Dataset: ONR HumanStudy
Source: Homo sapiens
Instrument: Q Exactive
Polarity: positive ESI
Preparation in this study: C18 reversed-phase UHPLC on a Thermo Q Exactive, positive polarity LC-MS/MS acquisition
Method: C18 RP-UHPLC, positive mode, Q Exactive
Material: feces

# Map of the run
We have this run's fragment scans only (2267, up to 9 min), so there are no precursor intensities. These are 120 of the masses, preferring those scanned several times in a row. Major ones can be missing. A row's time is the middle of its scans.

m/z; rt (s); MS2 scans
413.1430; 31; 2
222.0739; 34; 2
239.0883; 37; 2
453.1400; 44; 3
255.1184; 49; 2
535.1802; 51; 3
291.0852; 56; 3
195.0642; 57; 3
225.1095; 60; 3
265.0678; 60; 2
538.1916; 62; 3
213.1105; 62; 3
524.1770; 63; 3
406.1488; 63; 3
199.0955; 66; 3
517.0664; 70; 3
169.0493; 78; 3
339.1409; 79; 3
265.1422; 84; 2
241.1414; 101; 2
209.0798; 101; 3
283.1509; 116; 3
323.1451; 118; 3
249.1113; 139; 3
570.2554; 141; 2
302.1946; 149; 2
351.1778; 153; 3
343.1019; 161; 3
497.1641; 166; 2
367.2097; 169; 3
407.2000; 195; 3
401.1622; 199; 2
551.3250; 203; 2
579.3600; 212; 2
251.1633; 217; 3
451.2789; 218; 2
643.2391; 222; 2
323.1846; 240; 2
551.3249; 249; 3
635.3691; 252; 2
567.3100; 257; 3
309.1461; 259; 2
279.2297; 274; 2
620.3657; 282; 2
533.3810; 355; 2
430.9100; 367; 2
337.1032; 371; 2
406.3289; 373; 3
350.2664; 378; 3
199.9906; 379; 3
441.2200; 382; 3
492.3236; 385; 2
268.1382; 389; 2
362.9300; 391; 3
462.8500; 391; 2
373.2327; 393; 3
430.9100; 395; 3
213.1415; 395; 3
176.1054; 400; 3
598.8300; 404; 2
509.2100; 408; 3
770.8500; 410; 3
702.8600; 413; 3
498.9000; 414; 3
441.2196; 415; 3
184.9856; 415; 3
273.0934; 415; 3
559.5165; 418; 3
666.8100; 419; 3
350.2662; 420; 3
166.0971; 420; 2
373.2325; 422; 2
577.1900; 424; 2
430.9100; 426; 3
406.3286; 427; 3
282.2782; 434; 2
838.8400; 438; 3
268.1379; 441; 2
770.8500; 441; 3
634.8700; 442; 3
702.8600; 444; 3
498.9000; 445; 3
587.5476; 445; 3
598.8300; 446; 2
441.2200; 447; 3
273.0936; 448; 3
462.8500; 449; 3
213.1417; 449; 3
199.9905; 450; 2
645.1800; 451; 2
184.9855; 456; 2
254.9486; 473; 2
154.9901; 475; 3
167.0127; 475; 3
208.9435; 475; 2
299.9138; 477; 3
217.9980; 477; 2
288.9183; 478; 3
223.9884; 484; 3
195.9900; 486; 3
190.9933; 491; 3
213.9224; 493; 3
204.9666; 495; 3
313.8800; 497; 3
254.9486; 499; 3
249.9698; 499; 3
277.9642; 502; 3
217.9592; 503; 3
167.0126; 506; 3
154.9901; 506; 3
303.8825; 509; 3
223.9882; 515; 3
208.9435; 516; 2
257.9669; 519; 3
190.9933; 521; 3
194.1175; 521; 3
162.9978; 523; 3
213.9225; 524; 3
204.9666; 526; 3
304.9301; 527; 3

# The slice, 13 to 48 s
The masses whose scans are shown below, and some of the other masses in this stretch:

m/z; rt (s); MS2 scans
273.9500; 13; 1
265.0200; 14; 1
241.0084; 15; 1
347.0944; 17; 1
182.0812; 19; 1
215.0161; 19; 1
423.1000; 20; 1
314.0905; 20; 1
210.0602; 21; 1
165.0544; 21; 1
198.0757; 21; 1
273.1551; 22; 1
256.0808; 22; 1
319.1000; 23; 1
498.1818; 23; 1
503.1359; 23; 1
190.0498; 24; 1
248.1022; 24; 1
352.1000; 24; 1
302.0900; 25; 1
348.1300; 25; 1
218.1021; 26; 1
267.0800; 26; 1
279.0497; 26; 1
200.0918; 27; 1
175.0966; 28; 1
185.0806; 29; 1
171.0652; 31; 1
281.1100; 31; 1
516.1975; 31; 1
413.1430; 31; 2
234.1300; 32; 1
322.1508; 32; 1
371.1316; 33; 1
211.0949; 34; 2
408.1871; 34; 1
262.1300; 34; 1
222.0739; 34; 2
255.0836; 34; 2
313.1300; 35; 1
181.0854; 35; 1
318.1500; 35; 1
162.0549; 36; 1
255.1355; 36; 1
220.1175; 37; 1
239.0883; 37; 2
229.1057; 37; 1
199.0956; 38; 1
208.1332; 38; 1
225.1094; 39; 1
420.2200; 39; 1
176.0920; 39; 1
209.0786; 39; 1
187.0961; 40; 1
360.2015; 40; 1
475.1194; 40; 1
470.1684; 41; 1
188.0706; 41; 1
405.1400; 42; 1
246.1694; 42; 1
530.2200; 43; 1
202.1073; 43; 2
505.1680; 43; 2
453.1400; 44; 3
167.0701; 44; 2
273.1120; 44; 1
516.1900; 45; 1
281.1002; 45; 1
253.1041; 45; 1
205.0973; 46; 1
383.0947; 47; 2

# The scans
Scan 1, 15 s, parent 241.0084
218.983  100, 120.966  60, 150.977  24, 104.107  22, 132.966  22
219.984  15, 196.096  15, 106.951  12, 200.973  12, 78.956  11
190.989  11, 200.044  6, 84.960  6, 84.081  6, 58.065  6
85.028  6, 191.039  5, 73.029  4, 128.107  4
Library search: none. Formula: undetermined. Mass differences fit C6H10O5 to 78.956.

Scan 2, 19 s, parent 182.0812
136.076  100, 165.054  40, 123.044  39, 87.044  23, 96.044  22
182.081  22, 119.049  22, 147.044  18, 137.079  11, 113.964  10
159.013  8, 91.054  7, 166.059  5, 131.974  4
C9H11NO3, [M+H]+: Tyrosine or an isomer (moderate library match). NC(Cc1ccc(O)cc1)C(=O)O.
Peak assignments: 182.081 precursor; 165.054 C9H9O3+ (NH3 lost); 147.044 C9H7O2+ (H2O + NH3 lost); 136.076 C8H10NO+ (CH2O2 lost); 123.044 C7H7O2+ (C2H5NO lost); 119.049 C8H7O+ (CH5NO2 lost); 91.054 C7H7+ (C2H5NO3 lost)

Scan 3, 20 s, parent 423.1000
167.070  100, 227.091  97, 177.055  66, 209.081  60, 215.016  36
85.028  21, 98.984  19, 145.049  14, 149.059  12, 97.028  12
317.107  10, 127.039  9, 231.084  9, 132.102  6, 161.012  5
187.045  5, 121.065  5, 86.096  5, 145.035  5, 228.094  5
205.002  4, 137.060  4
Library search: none. Formula: undetermined. Small ions: 85.028 C4H5O2+.

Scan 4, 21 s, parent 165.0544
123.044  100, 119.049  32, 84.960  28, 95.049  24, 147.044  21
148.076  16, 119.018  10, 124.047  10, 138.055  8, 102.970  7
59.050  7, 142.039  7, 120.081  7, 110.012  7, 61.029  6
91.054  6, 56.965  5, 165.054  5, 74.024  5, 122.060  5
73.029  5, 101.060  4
Comes out with scan 2, and the two masses fit one molecule, C9H11NO3, as [M+H]+ there and [M+H-NH3]+ here. That would make the ion C9H9O3+.
Peak assignments: 165.054 precursor; 147.044 C9H7O2+ (H2O lost); 123.044 C7H7O2+ (C2H2O lost); 119.049 C8H7O+ (CH2O2 lost); 95.049 C6H7O+ (C3H2O2 lost); 91.054 C7H7+ (C2H2O3 lost); 73.029 C3H5O2+ (C6H4O lost); 61.029 C2H5O2+

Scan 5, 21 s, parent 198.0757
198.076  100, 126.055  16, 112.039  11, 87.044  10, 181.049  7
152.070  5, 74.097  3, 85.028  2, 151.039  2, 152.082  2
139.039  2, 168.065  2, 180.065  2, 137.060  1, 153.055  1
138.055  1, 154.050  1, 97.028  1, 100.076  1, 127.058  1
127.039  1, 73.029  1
Ion formula C9H12NO4+; adduct and structure open. (p = 1.00).
Peak assignments: 198.076 precursor; 181.049 C9H9O4+ (NH3 lost); 180.065 C9H10NO3+ (H2O lost); 168.065 C8H10NO3+ (CH2O lost); 154.050 C7H8NO3+ (C2H4O lost); 153.055 C8H9O3+ (CH3NO lost); 152.070 C8H10NO2+ (CH2O2 lost); 151.039 C8H7O3+ (CH5NO lost); 139.039 C7H7O3+ (C2H5NO lost); 138.055 C7H8NO2+ (C2H4O2 lost); 137.060 C8H9O2+ (CH3NO2 lost); 127.039 C6H7O3+ (C3H5NO lost); 126.055 C6H8NO2+ (C3H4O2 lost); 112.039 C5H6NO2+ (C4H6O2 lost); 100.076 C5H10NO+ (C4H2O3 lost); 97.028 C5H5O2+; 87.044 C4H7O2+; 85.028 C4H5O2+; 73.029 C3H5O2+

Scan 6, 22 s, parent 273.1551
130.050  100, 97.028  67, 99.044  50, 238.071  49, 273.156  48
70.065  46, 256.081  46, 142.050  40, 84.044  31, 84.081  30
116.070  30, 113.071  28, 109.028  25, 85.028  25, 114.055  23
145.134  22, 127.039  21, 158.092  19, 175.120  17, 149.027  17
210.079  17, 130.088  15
Best ion formula, uncertain: C11H21N4O4+. (p = 0.57).
Peak assignments: 273.156 precursor; 175.120 C6H15N4O2+ (C5H6O2 lost); 158.092 C6H12N3O2+; 145.134 C7H17N2O+; 142.050 C6H8NO3+; 130.050 C5H8NO3+; 127.039 C6H7O3+; 116.070 C5H10NO2+; 114.055 C5H8NO2+; 113.071 C5H9N2O+; 109.028 C6H5O2+; 99.044 C5H7O2+; 97.028 C5H5O2+; 85.028 C4H5O2+; 84.081 C5H10N+; 84.044 C4H6NO+; 70.065 C4H8N+

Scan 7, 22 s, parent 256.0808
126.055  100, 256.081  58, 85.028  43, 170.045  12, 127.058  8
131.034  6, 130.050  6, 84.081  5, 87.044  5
Ion formula C11H14NO6+; adduct and structure open. (p = 0.99). Likely class: Carboxylic acids and derivatives.
Peak assignments: 256.081 precursor; 170.045 C7H8NO4+ (C4H6O2 lost); 131.034 C5H7O4+; 130.050 C5H8NO3+; 126.055 C6H8NO2+; 87.044 C4H7O2+; 85.028 C4H5O2+; 84.081 C5H10N+

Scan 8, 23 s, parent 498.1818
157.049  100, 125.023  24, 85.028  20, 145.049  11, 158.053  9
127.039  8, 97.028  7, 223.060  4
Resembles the [M+NH4]+ spectrum of Orcinol gentiobioside (Cc1cc(O)cc(OC2OC(COC3OC(CO)C(O)C(O)C3O)C(O)C(O)C2O)c1, m/z 466.1919); the precursor differs by +O2. Ion C19H32NO14+, neutral C19H28O14. Probably two more oxygens; the site is not known. The formula is firmer than the structure.
Peak assignments: 223.060 C11H11O5+; 157.049 C7H9O4+; 145.049 C6H9O4+; 127.039 C6H7O3+; 97.028 C5H5O2+; 85.028 C4H5O2+

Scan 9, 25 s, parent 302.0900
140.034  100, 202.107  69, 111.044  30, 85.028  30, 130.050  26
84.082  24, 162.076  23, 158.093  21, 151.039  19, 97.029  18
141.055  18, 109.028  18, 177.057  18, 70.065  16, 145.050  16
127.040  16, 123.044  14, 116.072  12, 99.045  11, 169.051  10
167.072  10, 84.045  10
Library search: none. Candidate ion formulas, none certain: C9H20NO8S+, score 0.42. Small ions: 140.034 C6H6NO3+, 130.050 C5H8NO3+, 99.045 C5H7O2+, 97.029 C5H5O2+, 85.028 C4H5O2+, 84.082 C5H10N+, 84.045 C4H6NO+, 70.065 C4H8N+.

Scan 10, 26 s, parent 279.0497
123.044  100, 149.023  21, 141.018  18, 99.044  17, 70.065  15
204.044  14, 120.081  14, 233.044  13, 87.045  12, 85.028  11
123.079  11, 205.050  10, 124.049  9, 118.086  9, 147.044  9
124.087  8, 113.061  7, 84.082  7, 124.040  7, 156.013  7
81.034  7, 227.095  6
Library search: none. Formula: undetermined. Mass differences fit CH2O2 to 233.044. Small ions: 124.040 C6H6NO2+, 118.086 C5H12NO2+, 113.061 C6H9O2+, 87.045 C4H7O2+, 85.028 C4H5O2+, 81.034 C5H5O+, 70.065 C4H8N+.

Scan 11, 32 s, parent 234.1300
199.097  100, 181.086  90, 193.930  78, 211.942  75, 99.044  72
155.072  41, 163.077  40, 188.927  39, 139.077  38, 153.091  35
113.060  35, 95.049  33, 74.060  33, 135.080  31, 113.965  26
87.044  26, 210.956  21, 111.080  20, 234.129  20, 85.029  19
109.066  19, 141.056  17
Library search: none. Formula: undetermined.

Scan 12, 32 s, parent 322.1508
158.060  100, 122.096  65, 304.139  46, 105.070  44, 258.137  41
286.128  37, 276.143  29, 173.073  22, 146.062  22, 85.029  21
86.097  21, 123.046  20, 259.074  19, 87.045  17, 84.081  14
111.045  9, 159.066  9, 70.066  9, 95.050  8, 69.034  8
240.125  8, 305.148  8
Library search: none. Formula: undetermined. Mass differences fit H2O to 304.139. Small ions: 122.096 C8H12N+, 111.045 C6H7O2+, 105.070 C8H9+, 87.045 C4H7O2+, 86.097 C5H12N+, 85.029 C4H5O2+, 84.081 C5H10N+, 70.066 C4H8N+, 69.034 C4H5O+.

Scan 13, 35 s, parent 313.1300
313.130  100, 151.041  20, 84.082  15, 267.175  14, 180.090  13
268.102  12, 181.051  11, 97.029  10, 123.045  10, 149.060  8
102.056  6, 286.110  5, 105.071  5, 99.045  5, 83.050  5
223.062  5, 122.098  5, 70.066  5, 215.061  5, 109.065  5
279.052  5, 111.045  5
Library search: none. Formula: undetermined. Small ions: 123.045 C7H7O2+, 122.098 C8H12N+, 111.045 C6H7O2+, 105.071 C8H9+, 102.056 C4H8NO2+, 99.045 C5H7O2+, 84.082 C5H10N+, 83.050 C5H7O+, 70.066 C4H8N+.

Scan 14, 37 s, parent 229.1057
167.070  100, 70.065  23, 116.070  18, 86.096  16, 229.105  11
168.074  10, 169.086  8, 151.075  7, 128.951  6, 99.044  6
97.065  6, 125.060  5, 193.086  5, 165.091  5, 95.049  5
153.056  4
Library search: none. Formula: undetermined. Small ions: 86.096 C5H12N+, 70.065 C4H8N+.

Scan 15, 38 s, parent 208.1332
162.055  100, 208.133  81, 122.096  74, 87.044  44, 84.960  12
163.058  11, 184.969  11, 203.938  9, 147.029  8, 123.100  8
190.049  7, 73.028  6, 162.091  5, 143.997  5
Ion formula C12H18NO2+; adduct and structure open. A better scan would help confirm this.

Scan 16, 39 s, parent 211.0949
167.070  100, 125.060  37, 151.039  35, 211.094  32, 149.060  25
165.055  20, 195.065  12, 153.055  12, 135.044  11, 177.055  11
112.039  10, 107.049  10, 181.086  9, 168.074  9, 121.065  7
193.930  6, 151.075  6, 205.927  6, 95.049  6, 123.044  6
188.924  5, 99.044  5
Best ion formula, uncertain: C11H15O4+. A better scan would help confirm this. (p = 0.84).
Peak assignments: 211.094 precursor; 195.065 C10H11O4+ (CH4 lost); 181.086 C10H13O3+ (CH2O lost); 177.055 C10H9O3+; 167.070 C9H11O3+ (C2H4O lost); 165.055 C9H9O3+ (C2H6O lost); 153.055 C8H9O3+ (C3H6O lost); 151.075 C9H11O2+ (C2H4O2 lost); 151.039 C8H7O3+ (C3H8O lost); 149.060 C9H9O2+ (C2H6O2 lost); 135.044 C8H7O2+ (C3H8O2 lost); 125.060 C7H9O2+ (C4H6O2 lost); 123.044 C7H7O2+ (C4H8O2 lost); 121.065 C8H9O+ (C3H6O3 lost); 107.049 C7H7O+; 99.044 C5H7O2+; 95.049 C6H7O+

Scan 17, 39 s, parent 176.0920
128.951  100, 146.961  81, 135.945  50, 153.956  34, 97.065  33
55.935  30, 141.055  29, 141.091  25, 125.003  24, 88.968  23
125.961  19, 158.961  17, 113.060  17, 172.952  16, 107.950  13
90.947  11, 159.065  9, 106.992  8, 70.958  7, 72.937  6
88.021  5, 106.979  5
Likely formula C7H10O4 ([M+NH4]+, ion C7H14NO4+). Much of the strong signal is not assigned to this ion.

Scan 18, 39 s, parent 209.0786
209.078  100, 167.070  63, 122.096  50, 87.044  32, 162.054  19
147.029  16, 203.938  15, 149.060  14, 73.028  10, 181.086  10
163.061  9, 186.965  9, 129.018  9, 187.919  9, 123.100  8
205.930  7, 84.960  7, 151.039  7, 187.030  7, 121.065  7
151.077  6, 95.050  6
Best ion formula, uncertain: C9H14NaO4+. This ion alone may not settle the call.

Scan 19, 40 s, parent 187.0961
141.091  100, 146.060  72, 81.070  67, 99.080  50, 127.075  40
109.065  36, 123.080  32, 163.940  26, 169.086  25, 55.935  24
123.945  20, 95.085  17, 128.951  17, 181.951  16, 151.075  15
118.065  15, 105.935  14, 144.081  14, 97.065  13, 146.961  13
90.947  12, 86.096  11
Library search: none. Formula: undetermined. Mass differences fit H2O to 169.086, 2 H2O to 151.075, CH2O2 to 141.091, C2H4O2 to 127.075. Small ions: 144.081 C10H10N+, 118.065 C8H8N+, 95.085 C7H11+, 81.070 C6H9+.

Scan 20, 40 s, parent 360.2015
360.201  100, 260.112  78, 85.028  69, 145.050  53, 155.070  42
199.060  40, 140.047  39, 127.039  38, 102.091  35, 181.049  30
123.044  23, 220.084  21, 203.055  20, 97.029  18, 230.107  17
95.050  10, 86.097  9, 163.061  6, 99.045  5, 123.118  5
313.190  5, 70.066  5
Best ion formula, uncertain: C17H30NO7+. (p = 0.77).
Peak assignments: 360.201 precursor; 260.112 C11H18NO6+; 203.055 C8H11O6+; 199.060 C9H11O5+; 181.049 C9H9O4+; 155.070 C8H11O3+; 145.050 C6H9O4+; 127.039 C6H7O3+; 123.118 C9H15+; 123.044 C7H7O2+; 102.091 C5H12NO+; 99.045 C5H7O2+; 97.029 C5H5O2+; 95.050 C6H7O+; 86.097 C5H12N+; 85.028 C4H5O2+; 70.066 C4H8N+

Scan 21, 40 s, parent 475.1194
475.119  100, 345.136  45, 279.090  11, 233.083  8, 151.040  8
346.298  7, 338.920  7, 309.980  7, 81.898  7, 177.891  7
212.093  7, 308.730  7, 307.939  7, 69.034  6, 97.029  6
Ion formula C21H24NaO11+; adduct and structure open. This ion alone may not settle the call.

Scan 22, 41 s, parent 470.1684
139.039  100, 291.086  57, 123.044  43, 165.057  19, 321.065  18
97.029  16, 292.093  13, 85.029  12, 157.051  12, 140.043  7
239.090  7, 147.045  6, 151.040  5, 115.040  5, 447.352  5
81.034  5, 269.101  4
[M+NH4]+ of C21H24O11; a weak lead is Catechin 7-O-glucopyranoside, OCC1OC(Oc2cc(O)c3c(c2)OC(c2ccc(O)c(O)c2)C(O)C3)C(O)C(O)C1O or something close to it. (p = 0.52). Likely class: Flavonoids.
Structure candidates for C21H24O11 [M+NH4]+, most likely first: Catechin 7-O-glucopyranoside, OCC1OC(Oc2cc(O)c3c(c2)OC(c2ccc(O)c(O)c2)C(O)C3)C(O)C(O)C1O 0.38; Catechin 3-O-glucose, OCC1OC(OC2Cc3c(O)cc(O)cc3OC2c2ccc(O)c(O)c2)C(O)C(O)C1O 0.11; Catechin-5-O-glucoside, OCC1OC(Oc2cc(O)cc3c2CC(O)C(c2ccc(O)c(O)c2)O3)C(O)C(O)C1O 0.10; Catechin 3'-glucoside, OCC1OC(Oc2cc(C3Oc4cc(O)cc(O)c4CC3O)ccc2O)C(O)C(O)C1O 0.04; Catechin 4'-O-glucopyranoside, OCC1OC(Oc2ccc(C3Oc4cc(O)cc(O)c4CC3O)cc2O)C(O)C(O)C1O 0.04; something else 0.33
Peak assignments: 291.086 C15H15O6+; 269.101 C13H17O6+; 239.090 C12H15O5+; 139.039 C7H7O3+; 123.044 C7H7O2+; 115.040 C5H7O3+; 97.029 C5H5O2+; 85.029 C4H5O2+; 81.034 C5H5O+

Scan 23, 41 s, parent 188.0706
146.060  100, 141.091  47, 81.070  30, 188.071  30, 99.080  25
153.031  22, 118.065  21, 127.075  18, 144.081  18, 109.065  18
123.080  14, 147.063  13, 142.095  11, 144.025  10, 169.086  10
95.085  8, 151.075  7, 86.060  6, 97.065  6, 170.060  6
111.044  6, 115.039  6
Ion formula C11H10NO2+; adduct and structure open.

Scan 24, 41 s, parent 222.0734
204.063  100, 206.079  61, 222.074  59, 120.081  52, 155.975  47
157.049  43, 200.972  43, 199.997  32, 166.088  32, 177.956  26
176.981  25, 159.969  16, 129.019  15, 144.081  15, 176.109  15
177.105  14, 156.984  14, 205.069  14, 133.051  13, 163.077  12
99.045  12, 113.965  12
Best ion formula, uncertain: C9H13NNaO4+.

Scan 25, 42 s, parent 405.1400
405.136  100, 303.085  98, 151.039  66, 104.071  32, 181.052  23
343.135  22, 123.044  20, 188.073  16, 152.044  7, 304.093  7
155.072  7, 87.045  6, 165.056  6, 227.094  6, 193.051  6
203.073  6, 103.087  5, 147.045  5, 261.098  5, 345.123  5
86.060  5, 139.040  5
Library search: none. Candidate ion formulas, none certain: C18H21N4O7+, score 0.23. Small ions: 104.071 C4H10NO2+, 103.087 C4H11N2O+, 87.045 C4H7O2+.

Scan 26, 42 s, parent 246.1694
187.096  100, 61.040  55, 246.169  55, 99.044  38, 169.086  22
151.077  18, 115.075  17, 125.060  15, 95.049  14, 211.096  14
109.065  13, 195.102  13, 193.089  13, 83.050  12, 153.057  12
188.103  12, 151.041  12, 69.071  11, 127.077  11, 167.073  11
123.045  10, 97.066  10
Best ion formula, uncertain: C12H24NO4+. (p = 0.82).
Peak assignments: 246.169 precursor; 187.096 C9H15O4+ (C3H9N lost); 169.086 C9H13O3+; 125.060 C7H9O2+; 123.045 C7H7O2+; 115.075 C6H11O2+; 109.065 C7H9O+; 99.044 C5H7O2+; 97.066 C6H9O+; 95.049 C6H7O+; 83.050 C5H7O+; 69.071 C5H9+

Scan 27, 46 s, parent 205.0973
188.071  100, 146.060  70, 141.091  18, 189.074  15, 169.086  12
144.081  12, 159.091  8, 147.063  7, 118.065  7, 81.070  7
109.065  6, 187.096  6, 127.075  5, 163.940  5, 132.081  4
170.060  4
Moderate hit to Tryptophan, NC(Cc1c[nH]c2ccccc12)C(=O)O; C11H12N2O2 as [M+H]+. The formula is firmer than the structure. The isomer O=C(O)CNCc1c[nH]c2ccccc12 fits about as well.
Peak assignments: 188.071 C11H10NO2+ (NH3 lost); 170.060 C11H8NO+ (H2O + NH3 lost); 159.091 C10H11N2+ (CH2O2 lost); 146.060 C9H8NO+ (C2H5NO lost); 144.081 C10H10N+ (CH3NO2 lost); 132.081 C9H10N+ (C2H3NO2 lost); 118.065 C8H8N+ (C3H5NO2 lost)

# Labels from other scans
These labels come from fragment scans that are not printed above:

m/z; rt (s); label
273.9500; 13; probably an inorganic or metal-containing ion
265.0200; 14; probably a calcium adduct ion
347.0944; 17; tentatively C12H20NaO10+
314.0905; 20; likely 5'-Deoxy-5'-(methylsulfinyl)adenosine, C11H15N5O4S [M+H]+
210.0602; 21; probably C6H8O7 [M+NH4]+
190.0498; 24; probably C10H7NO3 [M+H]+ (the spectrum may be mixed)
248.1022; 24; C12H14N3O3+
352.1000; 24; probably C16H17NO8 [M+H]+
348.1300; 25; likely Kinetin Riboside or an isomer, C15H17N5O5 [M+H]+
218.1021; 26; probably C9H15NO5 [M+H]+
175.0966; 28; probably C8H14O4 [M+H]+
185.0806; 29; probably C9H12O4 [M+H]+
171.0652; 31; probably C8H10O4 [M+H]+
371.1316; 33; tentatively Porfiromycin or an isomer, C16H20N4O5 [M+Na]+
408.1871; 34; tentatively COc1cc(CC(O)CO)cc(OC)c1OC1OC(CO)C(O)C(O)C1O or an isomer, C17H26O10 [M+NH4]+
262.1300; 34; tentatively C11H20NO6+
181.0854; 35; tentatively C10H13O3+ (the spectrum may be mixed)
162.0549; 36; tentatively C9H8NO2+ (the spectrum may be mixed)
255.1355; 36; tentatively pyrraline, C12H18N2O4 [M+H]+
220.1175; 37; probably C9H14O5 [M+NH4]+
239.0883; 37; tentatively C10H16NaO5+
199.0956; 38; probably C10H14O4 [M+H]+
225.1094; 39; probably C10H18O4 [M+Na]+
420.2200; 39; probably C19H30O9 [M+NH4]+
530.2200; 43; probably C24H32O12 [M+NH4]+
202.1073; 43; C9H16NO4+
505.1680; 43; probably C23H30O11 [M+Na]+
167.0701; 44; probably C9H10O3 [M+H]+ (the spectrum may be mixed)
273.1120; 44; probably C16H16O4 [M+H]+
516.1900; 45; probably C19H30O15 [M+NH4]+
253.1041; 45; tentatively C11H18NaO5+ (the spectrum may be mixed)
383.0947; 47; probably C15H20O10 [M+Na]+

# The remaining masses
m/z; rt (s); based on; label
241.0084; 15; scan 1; unknown
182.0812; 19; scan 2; tentatively Tyrosine or an isomer, C9H11NO3 [M+H]+
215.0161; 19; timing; probably [M+Na]+ of the molecule that gives 210.0602 (C6H8O7)
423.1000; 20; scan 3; unknown
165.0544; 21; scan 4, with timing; probably [M+H-NH3]+ of the molecule that gives 182.0812 (tentatively Tyrosine or an isomer)
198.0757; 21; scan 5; C9H12NO4+
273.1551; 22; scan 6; tentatively C11H21N4O4+
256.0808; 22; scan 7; C11H14NO6+
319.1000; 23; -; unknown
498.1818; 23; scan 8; probably C19H28O14 [M+NH4]+
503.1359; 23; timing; probably [M+Na]+ of the molecule that gives 498.1818 (C19H28O14)
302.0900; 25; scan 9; unknown
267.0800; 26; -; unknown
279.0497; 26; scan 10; unknown
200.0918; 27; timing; probably [M+H-H2O]+ of the molecule that gives 218.1021 (C9H15NO5)
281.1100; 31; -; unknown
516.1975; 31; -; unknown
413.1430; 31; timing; probably [M+Na]+ of the molecule that gives 408.1871 (tentatively COc1cc(CC(O)CO)cc(OC)c1OC1OC(CO)C(O)C(O)C1O or an isomer)
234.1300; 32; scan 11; unknown
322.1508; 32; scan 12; unknown
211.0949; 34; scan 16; tentatively C11H15O4+
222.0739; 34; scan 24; tentatively C9H13NNaO4+
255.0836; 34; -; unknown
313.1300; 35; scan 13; unknown
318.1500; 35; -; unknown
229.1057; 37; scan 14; unknown
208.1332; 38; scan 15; probably C12H18NO2+
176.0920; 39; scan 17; probably C7H10O4 [M+NH4]+ (the spectrum may be mixed)
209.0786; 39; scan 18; tentatively C9H14NaO4+
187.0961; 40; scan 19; unknown
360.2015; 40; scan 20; tentatively C17H30NO7+
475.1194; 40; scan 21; probably C21H24NaO11+
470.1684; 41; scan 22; tentatively Catechin 7-O-glucopyranoside or an isomer, C21H24O11 [M+NH4]+
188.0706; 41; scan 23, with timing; probably [M+H-NH3]+ of the molecule that gives 205.0973 (tentatively Tryptophan or an isomer)
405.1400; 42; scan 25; unknown
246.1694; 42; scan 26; tentatively C12H24NO4+
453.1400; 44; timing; probably [M+H]+ of the molecule that gives 470.1684 (tentatively Catechin 7-O-glucopyranoside or an isomer)
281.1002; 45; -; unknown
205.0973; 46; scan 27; tentatively Tryptophan or an isomer, C11H12N2O2 [M+H]+

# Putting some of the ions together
- At 19 s, 2 masses probably come from one molecule, tentatively Tyrosine or an isomer (C9H11NO3): 182.0812 [M+H]+ and 165.0544 [M+H-NH3]+.
- At 21 s, 2 masses probably come from one molecule, C6H8O7: 210.0602 [M+NH4]+ and 215.0161 [M+Na]+.
- At 23 s, 2 masses probably come from one molecule, C19H28O14: 498.1818 [M+NH4]+ and 503.1359 [M+Na]+.
- At 26 s, 2 masses probably come from one molecule, C9H15NO5: 218.1021 [M+H]+ and 200.0918 [M+H-H2O]+.
- At 34 s, 2 masses probably come from one molecule, tentatively COc1cc(CC(O)CO)cc(OC)c1OC1OC(CO)C(O)C(O)C1O or an isomer (C17H26O10): 408.1871 [M+NH4]+ and 413.1430 [M+Na]+.
- At 41 s, 2 masses probably come from one molecule, tentatively Catechin 7-O-glucopyranoside or an isomer (C21H24O11): 470.1684 [M+NH4]+ and 453.1400 [M+H]+.
- At 46 s, 2 masses probably come from one molecule, tentatively Tryptophan or an isomer (C11H12N2O2): 205.0973 [M+H]+ and 188.0706 [M+H-NH3]+.